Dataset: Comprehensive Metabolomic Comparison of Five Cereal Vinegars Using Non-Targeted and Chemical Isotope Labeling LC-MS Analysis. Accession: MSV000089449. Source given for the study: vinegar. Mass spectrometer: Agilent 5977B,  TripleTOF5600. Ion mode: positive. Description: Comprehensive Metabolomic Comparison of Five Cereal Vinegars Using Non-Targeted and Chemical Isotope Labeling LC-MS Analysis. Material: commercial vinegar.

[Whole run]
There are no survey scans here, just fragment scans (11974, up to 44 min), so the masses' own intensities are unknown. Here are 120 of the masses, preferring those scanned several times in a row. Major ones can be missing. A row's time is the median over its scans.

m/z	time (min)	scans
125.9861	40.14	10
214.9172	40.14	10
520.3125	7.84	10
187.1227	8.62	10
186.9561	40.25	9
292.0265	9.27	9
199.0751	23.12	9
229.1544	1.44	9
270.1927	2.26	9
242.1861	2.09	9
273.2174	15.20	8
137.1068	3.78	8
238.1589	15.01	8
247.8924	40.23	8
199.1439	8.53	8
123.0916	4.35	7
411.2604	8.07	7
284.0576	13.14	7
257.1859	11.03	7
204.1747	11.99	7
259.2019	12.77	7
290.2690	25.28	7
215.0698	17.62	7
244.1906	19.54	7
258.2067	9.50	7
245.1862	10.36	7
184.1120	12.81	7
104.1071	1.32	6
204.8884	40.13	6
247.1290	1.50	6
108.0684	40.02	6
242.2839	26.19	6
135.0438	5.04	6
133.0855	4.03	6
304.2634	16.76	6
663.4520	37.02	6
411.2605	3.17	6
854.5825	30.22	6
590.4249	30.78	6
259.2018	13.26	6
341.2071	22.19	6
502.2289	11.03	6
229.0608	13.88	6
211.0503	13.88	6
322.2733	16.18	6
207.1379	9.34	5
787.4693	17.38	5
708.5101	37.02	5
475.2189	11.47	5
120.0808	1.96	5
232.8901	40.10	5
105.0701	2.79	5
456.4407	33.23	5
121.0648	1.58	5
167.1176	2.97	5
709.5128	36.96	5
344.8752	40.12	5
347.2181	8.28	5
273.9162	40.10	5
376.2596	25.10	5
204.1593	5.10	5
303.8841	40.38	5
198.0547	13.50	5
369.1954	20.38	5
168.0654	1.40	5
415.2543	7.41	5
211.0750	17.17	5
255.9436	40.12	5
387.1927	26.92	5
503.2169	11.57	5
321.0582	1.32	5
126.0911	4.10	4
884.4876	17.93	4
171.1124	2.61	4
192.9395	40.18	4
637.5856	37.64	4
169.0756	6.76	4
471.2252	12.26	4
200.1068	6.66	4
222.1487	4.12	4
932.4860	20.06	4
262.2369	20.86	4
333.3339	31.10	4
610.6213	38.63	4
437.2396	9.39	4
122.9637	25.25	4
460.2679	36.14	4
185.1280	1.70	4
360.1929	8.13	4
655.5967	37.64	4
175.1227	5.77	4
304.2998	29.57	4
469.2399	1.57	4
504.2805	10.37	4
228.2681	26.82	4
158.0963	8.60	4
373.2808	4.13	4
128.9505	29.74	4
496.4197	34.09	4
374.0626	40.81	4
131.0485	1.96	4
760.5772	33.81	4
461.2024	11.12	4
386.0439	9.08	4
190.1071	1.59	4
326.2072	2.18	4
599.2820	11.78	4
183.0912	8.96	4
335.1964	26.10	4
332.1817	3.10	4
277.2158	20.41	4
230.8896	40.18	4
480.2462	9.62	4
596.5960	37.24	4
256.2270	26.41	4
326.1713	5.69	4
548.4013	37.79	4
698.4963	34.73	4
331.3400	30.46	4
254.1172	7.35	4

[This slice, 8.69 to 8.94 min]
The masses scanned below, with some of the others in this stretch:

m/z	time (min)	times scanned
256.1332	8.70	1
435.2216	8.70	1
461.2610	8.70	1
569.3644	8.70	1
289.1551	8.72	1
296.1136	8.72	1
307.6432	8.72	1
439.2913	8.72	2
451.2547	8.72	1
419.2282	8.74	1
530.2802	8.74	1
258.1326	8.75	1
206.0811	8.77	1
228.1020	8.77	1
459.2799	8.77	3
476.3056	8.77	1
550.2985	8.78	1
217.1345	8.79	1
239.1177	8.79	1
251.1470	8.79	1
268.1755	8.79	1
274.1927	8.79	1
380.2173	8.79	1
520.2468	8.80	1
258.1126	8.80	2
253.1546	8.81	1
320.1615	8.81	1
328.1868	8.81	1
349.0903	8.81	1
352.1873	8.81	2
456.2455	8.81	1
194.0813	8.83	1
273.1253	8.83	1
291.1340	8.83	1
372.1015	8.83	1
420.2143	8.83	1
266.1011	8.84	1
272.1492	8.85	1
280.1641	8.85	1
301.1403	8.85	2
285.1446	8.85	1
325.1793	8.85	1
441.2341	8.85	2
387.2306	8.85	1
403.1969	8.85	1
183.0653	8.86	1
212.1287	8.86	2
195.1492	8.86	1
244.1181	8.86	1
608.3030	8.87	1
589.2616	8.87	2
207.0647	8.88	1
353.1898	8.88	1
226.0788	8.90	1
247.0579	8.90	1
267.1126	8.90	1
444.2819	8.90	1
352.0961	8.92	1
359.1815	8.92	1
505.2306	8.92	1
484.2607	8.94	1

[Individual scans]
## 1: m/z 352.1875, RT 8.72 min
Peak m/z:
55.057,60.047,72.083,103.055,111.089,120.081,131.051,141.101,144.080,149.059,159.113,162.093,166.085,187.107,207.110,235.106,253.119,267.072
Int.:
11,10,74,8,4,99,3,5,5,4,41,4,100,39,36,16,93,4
Likely Val-Ser-Phe, CC(C)C(N)C(=O)NC(CO)C(=O)NC(Cc1ccccc1)C(=O)O or a close isomer (C17H25N3O5, [M+H]+). Estimated probability 0.74.
Peaks:
m/z 253.119 C12H17N2O4+ (C5H9NO lost)
m/z 187.107 C8H15N2O3+
m/z 166.085 C9H12NO2+
m/z 159.113 C7H15N2O2+
m/z 144.080 C10H10N+
m/z 141.101 C7H13N2O+
m/z 120.081 C8H10N+
m/z 103.055 C8H7+

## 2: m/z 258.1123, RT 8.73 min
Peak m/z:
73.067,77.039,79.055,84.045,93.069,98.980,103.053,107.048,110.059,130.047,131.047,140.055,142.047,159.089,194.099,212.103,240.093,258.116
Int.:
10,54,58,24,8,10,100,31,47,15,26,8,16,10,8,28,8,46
Likely formula C15H15NO3 ([M+H]+, ion C15H16NO3+).

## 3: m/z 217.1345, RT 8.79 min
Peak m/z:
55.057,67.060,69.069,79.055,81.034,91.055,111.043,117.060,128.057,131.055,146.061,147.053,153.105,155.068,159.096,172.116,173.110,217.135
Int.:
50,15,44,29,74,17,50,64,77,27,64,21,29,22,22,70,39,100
By mass alone: 91.055 C7H7+, 79.055 C6H7+, 69.069 C5H9+. Formula: undetermined. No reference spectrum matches.

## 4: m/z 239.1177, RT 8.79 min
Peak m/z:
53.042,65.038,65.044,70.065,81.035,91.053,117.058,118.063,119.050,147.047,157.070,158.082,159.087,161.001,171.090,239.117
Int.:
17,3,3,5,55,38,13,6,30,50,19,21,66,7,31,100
Tentative composition C15H15N2O+.

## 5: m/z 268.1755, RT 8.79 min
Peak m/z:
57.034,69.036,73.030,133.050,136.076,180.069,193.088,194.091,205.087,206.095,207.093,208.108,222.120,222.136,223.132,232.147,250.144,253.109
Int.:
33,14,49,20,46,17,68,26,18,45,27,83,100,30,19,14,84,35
By mass alone: 57.034 C3H5O+. Formula: undetermined. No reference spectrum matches.

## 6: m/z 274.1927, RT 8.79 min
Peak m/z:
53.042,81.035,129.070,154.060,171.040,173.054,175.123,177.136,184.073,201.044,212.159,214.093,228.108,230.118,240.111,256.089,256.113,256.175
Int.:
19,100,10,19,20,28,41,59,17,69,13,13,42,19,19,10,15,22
By mass alone: 129.070 C10H9+. Formula: undetermined. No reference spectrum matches.

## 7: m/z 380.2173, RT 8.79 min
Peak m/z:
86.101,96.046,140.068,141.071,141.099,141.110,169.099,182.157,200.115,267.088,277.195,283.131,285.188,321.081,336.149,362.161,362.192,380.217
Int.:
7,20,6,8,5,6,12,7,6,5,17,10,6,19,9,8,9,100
By mass alone: 141.071 C11H9+. Formula: undetermined. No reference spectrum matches.

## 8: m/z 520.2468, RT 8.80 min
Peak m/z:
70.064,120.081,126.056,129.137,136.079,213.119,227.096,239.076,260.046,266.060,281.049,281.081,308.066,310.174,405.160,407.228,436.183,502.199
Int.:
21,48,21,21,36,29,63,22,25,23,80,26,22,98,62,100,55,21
By mass alone: 126.056 C6H8NO2+, 120.081 C8H10N+. Formula: undetermined. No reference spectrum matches.

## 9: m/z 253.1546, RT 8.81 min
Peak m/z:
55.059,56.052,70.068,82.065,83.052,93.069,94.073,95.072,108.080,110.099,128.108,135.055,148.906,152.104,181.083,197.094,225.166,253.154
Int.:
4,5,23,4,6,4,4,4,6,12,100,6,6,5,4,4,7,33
Likely formula C13H20N2O3 ([M+H]+, ion C13H21N2O3+). Estimated probability 0.82.
Peaks:
m/z 253.154 C13H21N2O3+ (precursor)
m/z 197.094 C9H13N2O3+ (C4H8 lost)
m/z 135.055 C7H7N2O+
m/z 128.108 C7H14NO+
m/z 108.080 C7H10N+
m/z 82.065 C5H8N+

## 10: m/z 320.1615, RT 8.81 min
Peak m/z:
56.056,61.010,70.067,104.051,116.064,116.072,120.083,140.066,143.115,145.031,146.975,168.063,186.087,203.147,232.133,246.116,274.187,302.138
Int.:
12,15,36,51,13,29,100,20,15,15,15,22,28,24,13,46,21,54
Formula: undetermined. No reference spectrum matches.

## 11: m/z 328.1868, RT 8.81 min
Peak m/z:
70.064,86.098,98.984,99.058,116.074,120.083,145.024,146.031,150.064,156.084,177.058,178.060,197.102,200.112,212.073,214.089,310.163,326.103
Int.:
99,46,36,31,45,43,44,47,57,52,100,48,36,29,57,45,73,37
By mass alone: 70.064 C4H8N+. Formula: undetermined. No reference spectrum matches.

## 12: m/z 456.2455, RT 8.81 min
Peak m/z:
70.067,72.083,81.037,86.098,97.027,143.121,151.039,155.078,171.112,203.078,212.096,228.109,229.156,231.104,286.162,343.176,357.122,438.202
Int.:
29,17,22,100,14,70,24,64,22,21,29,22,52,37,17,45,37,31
Tentative composition C20H34N5O7+. This spectrum alone may not be enough to confirm it. Estimated probability 0.81.
Peaks:
m/z 286.162 C9H24N3O7+
m/z 231.104 C17H13N+•
m/z 229.156 C11H21N2O3+
m/z 212.096 C13H12N2O+•
m/z 203.078 C6H11N4O4+
m/z 171.112 C8H15N2O2+
m/z 151.039 C8H7O3+
m/z 86.098 C5H12N+

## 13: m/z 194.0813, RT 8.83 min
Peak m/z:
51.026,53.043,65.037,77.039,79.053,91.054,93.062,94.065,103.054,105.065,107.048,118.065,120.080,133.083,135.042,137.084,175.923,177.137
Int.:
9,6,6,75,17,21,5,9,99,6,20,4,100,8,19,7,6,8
Likely formula C10H11NO3 ([M+H]+, ion C10H12NO3+). Estimated probability 0.98.
Peaks:
m/z 120.080 C8H10N+ (C2H2O3 lost)
m/z 103.054 C8H7+ (C2H5NO3 lost)
m/z 94.065 C6H8N+
m/z 91.054 C7H7+
m/z 77.039 C6H5+
Ranked candidates for C10H11NO3 [M+H]+:
N-Formyl-phenylalanine, O=CNC(Cc1ccccc1)C(=O)O: 0.22
4-formyl-phenylalanine, NC(Cc1ccc(C=O)cc1)C(=O)O: 0.05
other: 0.73

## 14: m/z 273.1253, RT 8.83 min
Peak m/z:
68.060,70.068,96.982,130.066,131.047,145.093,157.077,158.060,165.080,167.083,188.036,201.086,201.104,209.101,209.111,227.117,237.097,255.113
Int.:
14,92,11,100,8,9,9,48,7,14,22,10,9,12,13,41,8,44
Neutral losses: CH2O2 + H2O to 209.111. By mass alone: 130.066 C9H8N+. Formula: undetermined. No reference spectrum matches.

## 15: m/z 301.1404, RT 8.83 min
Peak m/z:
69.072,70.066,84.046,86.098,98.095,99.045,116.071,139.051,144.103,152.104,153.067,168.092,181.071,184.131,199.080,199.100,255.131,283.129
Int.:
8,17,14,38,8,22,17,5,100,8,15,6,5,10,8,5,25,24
Tentative composition C13H21N2O6+. Estimated probability 0.54.
Peaks:
m/z 283.129 C13H19N2O5+ (H2O lost)
m/z 181.071 C6H13O6+
m/z 153.067 C7H9N2O2+
m/z 144.103 C7H14NO2+
m/z 139.051 C6H7N2O2+
m/z 116.071 C5H10NO2+
m/z 99.045 C5H7O2+
m/z 70.066 C4H8N+
Ranked candidates for C13H20N2O6 [M+H]+:
CCOC(=O)CC(C)C(NC(=O)C1CCC(=O)N1)C(=O)O: 0.20
CCOC(=O)C(C)CC(NC(=O)C1CCC(=O)N1)C(=O)O: 0.11
other: 0.69

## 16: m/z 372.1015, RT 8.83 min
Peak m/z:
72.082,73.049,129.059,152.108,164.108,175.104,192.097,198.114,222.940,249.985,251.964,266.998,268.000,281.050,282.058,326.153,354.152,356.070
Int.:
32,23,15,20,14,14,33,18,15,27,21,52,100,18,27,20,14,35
By mass alone: 164.108 C10H14NO+, 152.108 C9H14NO+. Formula: undetermined. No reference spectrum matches.

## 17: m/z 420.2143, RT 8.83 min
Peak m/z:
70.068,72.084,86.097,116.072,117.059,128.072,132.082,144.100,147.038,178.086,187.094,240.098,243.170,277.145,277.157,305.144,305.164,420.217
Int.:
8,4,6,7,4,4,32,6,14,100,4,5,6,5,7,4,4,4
By mass alone: 132.082 C9H10N+, 86.097 C5H12N+. Formula: undetermined. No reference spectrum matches.

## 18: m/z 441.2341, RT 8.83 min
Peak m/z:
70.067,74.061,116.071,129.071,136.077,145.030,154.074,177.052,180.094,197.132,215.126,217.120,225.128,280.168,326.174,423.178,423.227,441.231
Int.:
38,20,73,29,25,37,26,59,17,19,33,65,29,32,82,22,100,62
Neutral losses: H2O to 423.227. By mass alone: 136.077 C8H10NO+, 129.071 C10H9+, 116.071 C5H10NO2+, 74.061 C3H8NO+. Tentative formulas, best first: C20H33N4O7+ 0.16. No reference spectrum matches.

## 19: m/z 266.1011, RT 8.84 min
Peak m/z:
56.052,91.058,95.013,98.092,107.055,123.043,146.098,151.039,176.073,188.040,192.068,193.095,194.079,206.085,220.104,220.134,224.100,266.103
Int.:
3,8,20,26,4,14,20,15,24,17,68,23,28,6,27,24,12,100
By mass alone: 95.013 C5H3O2+. Formula: undetermined. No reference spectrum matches.

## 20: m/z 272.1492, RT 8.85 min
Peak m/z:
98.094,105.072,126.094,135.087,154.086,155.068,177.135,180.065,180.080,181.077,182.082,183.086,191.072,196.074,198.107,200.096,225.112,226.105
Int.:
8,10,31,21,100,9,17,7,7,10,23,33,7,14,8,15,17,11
Tentative composition C13H22NO5+. Estimated probability 0.62.
Peaks:
m/z 225.112 C12H17O4+ (CH5NO lost)
m/z 196.074 C10H12O4+•
m/z 182.082 C9H12NO3+ (C4H10O2 lost)
m/z 154.086 C8H12NO2+

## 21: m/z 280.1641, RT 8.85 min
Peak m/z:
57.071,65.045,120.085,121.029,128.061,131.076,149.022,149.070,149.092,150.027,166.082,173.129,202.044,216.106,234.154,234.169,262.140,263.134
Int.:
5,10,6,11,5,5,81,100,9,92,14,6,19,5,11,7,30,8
Tentative composition C14H22N3O3+. This ion alone may not settle the call. Estimated probability 0.52.
Peaks:
m/z 173.129 C8H17N2O2+
m/z 149.092 C5H13N2O3+
m/z 149.070 C8H9N2O+
m/z 121.029 C7H5O2+
m/z 57.071 C4H9+

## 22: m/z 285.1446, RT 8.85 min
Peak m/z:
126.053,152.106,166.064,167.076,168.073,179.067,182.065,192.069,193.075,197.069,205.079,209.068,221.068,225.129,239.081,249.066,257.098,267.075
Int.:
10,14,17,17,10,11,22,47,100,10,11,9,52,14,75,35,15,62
Ion formula C13H21N2O5+; adduct and structure open. This ion alone may not settle the call. Much of the strong signal is not assigned to this ion.

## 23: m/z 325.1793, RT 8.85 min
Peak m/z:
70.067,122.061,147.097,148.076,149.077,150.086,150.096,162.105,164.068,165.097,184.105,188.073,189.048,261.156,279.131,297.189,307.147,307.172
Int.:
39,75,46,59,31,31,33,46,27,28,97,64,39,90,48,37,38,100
By mass alone: 122.061 C7H8NO+. Formula: undetermined. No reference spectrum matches.

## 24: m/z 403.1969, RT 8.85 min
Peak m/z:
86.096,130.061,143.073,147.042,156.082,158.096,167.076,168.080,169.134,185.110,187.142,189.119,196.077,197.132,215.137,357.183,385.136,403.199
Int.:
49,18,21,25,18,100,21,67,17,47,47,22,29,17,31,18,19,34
By mass alone: 156.082 C11H10N+, 86.096 C5H12N+. Formula: undetermined. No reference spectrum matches.

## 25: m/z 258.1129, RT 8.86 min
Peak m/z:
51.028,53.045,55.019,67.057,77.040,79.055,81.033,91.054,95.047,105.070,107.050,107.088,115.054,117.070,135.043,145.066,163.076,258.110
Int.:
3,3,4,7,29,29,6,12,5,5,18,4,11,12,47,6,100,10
Ion formula C15H16NO3+; adduct and structure open. Estimated probability 0.96.
Peaks:
m/z 163.076 C10H11O2+ (C5H5NO lost)
m/z 145.066 C10H9O+
m/z 135.043 C8H7O2+
m/z 117.070 C9H9+
m/z 115.054 C9H7+
m/z 107.050 C7H7O+
m/z 105.070 C8H9+
m/z 91.054 C7H7+
m/z 81.033 C5H5O+
m/z 79.055 C6H7+
m/z 77.040 C6H5+
m/z 55.019 C3H3O+

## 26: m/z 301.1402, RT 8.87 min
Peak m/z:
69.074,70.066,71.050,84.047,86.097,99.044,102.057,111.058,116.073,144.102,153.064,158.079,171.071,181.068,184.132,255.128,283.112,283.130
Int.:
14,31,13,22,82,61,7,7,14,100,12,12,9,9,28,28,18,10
By mass alone: 86.097 C5H12N+, 71.050 C4H7O+, 70.066 C4H8N+. Tentative formulas, best first: C13H21N2O6+ 0.26. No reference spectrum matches.

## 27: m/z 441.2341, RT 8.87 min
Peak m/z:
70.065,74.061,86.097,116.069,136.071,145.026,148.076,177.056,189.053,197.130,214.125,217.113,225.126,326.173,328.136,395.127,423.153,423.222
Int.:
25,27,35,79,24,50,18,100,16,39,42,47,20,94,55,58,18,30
Tentative composition C20H33N4O7+. Estimated probability 0.54.
Peaks:
m/z 423.222 C20H31N4O6+ (H2O lost)
m/z 197.130 C10H17N2O2+
m/z 189.053 C9H7N3O2+•
m/z 177.056 C13H7N+•
m/z 148.076 C9H10NO+
m/z 136.071 C3H10N3O3+
m/z 86.097 C5H12N+
m/z 74.061 C3H8NO+
m/z 70.065 C4H8N+

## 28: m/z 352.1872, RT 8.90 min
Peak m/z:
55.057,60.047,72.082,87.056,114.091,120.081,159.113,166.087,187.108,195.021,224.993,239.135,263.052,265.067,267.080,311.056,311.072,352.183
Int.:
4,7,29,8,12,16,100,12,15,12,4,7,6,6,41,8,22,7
Likely formula C17H25N3O5 ([M+H]+, ion C17H26N3O5+). Estimated probability 0.98.
Peaks:
m/z 187.108 C8H15N2O3+
m/z 166.087 C9H12NO2+
m/z 159.113 C7H15N2O2+
m/z 120.081 C8H10N+
m/z 114.091 C6H12NO+
m/z 87.056 C3H7N2O+
Ranked candidates for C17H25N3O5 [M+H]+:
Ser-Val-Phe, CC(C)C(NC(=O)C(N)CO)C(=O)NC(Cc1ccccc1)C(=O)O: 0.46
other: 0.54

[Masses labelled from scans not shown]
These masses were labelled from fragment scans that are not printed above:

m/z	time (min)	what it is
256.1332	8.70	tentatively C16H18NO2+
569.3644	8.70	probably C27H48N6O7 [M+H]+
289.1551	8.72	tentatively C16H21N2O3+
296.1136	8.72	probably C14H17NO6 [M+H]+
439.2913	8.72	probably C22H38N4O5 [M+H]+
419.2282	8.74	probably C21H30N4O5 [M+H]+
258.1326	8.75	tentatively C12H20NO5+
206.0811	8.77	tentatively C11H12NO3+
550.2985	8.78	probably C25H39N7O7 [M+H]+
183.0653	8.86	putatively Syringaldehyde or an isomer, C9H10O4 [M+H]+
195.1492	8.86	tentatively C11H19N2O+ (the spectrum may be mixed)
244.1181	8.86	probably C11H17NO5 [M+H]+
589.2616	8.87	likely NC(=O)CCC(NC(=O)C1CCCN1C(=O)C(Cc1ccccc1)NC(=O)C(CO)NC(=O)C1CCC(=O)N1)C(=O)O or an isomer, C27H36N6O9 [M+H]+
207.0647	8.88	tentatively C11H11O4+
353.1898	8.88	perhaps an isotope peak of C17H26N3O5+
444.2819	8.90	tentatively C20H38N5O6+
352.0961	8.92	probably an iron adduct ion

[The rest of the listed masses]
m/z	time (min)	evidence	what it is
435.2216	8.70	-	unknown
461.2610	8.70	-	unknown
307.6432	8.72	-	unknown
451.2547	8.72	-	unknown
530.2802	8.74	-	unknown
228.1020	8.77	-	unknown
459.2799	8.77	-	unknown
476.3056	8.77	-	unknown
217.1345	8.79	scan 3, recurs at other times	unknown (perhaps background, or a peak's tail)
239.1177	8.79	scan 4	tentatively C15H15N2O+
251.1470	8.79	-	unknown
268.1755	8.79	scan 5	unknown
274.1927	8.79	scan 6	unknown
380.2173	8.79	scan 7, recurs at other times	unknown (perhaps background, or a peak's tail)
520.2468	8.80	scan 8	unknown
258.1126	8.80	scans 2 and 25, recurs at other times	probably C15H15NO3 [M+H]+ (perhaps background, or a peak's tail)
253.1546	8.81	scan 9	probably C13H20N2O3 [M+H]+
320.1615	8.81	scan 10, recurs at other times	unknown (perhaps background, or a peak's tail)
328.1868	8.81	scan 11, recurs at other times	unknown (perhaps background, or a peak's tail)
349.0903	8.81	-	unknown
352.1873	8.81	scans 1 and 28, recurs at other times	likely Val-Ser-Phe or an isomer, C17H25N3O5 [M+H]+ (perhaps background, or a peak's tail)
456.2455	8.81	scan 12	tentatively C20H34N5O7+
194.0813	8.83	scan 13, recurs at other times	probably C10H11NO3 [M+H]+ (perhaps background, or a peak's tail)
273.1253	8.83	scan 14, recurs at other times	unknown (perhaps background, or a peak's tail)
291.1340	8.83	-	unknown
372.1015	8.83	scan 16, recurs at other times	unknown (perhaps background, or a peak's tail)
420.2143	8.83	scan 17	unknown
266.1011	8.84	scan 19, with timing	probably [M+Na]+ of the molecule that gives 244.1181 (C11H17NO5)
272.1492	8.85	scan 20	tentatively C13H22NO5+
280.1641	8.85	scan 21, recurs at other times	tentatively C14H22N3O3+ (perhaps background, or a peak's tail)
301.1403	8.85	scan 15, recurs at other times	tentatively C13H21N2O6+ (perhaps background, or a peak's tail)
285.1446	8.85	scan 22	probably C13H21N2O5+ (the spectrum may be mixed)
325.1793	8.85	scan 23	unknown
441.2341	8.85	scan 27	tentatively C20H33N4O7+
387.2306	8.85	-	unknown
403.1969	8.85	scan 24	unknown
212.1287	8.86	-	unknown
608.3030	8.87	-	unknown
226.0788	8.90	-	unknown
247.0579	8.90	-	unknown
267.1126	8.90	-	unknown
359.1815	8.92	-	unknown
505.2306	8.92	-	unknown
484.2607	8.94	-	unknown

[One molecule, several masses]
- At 8.86 min, 2 masses probably come from one molecule, C11H17NO5: 244.1181 [M+H]+ and 266.1011 [M+Na]+.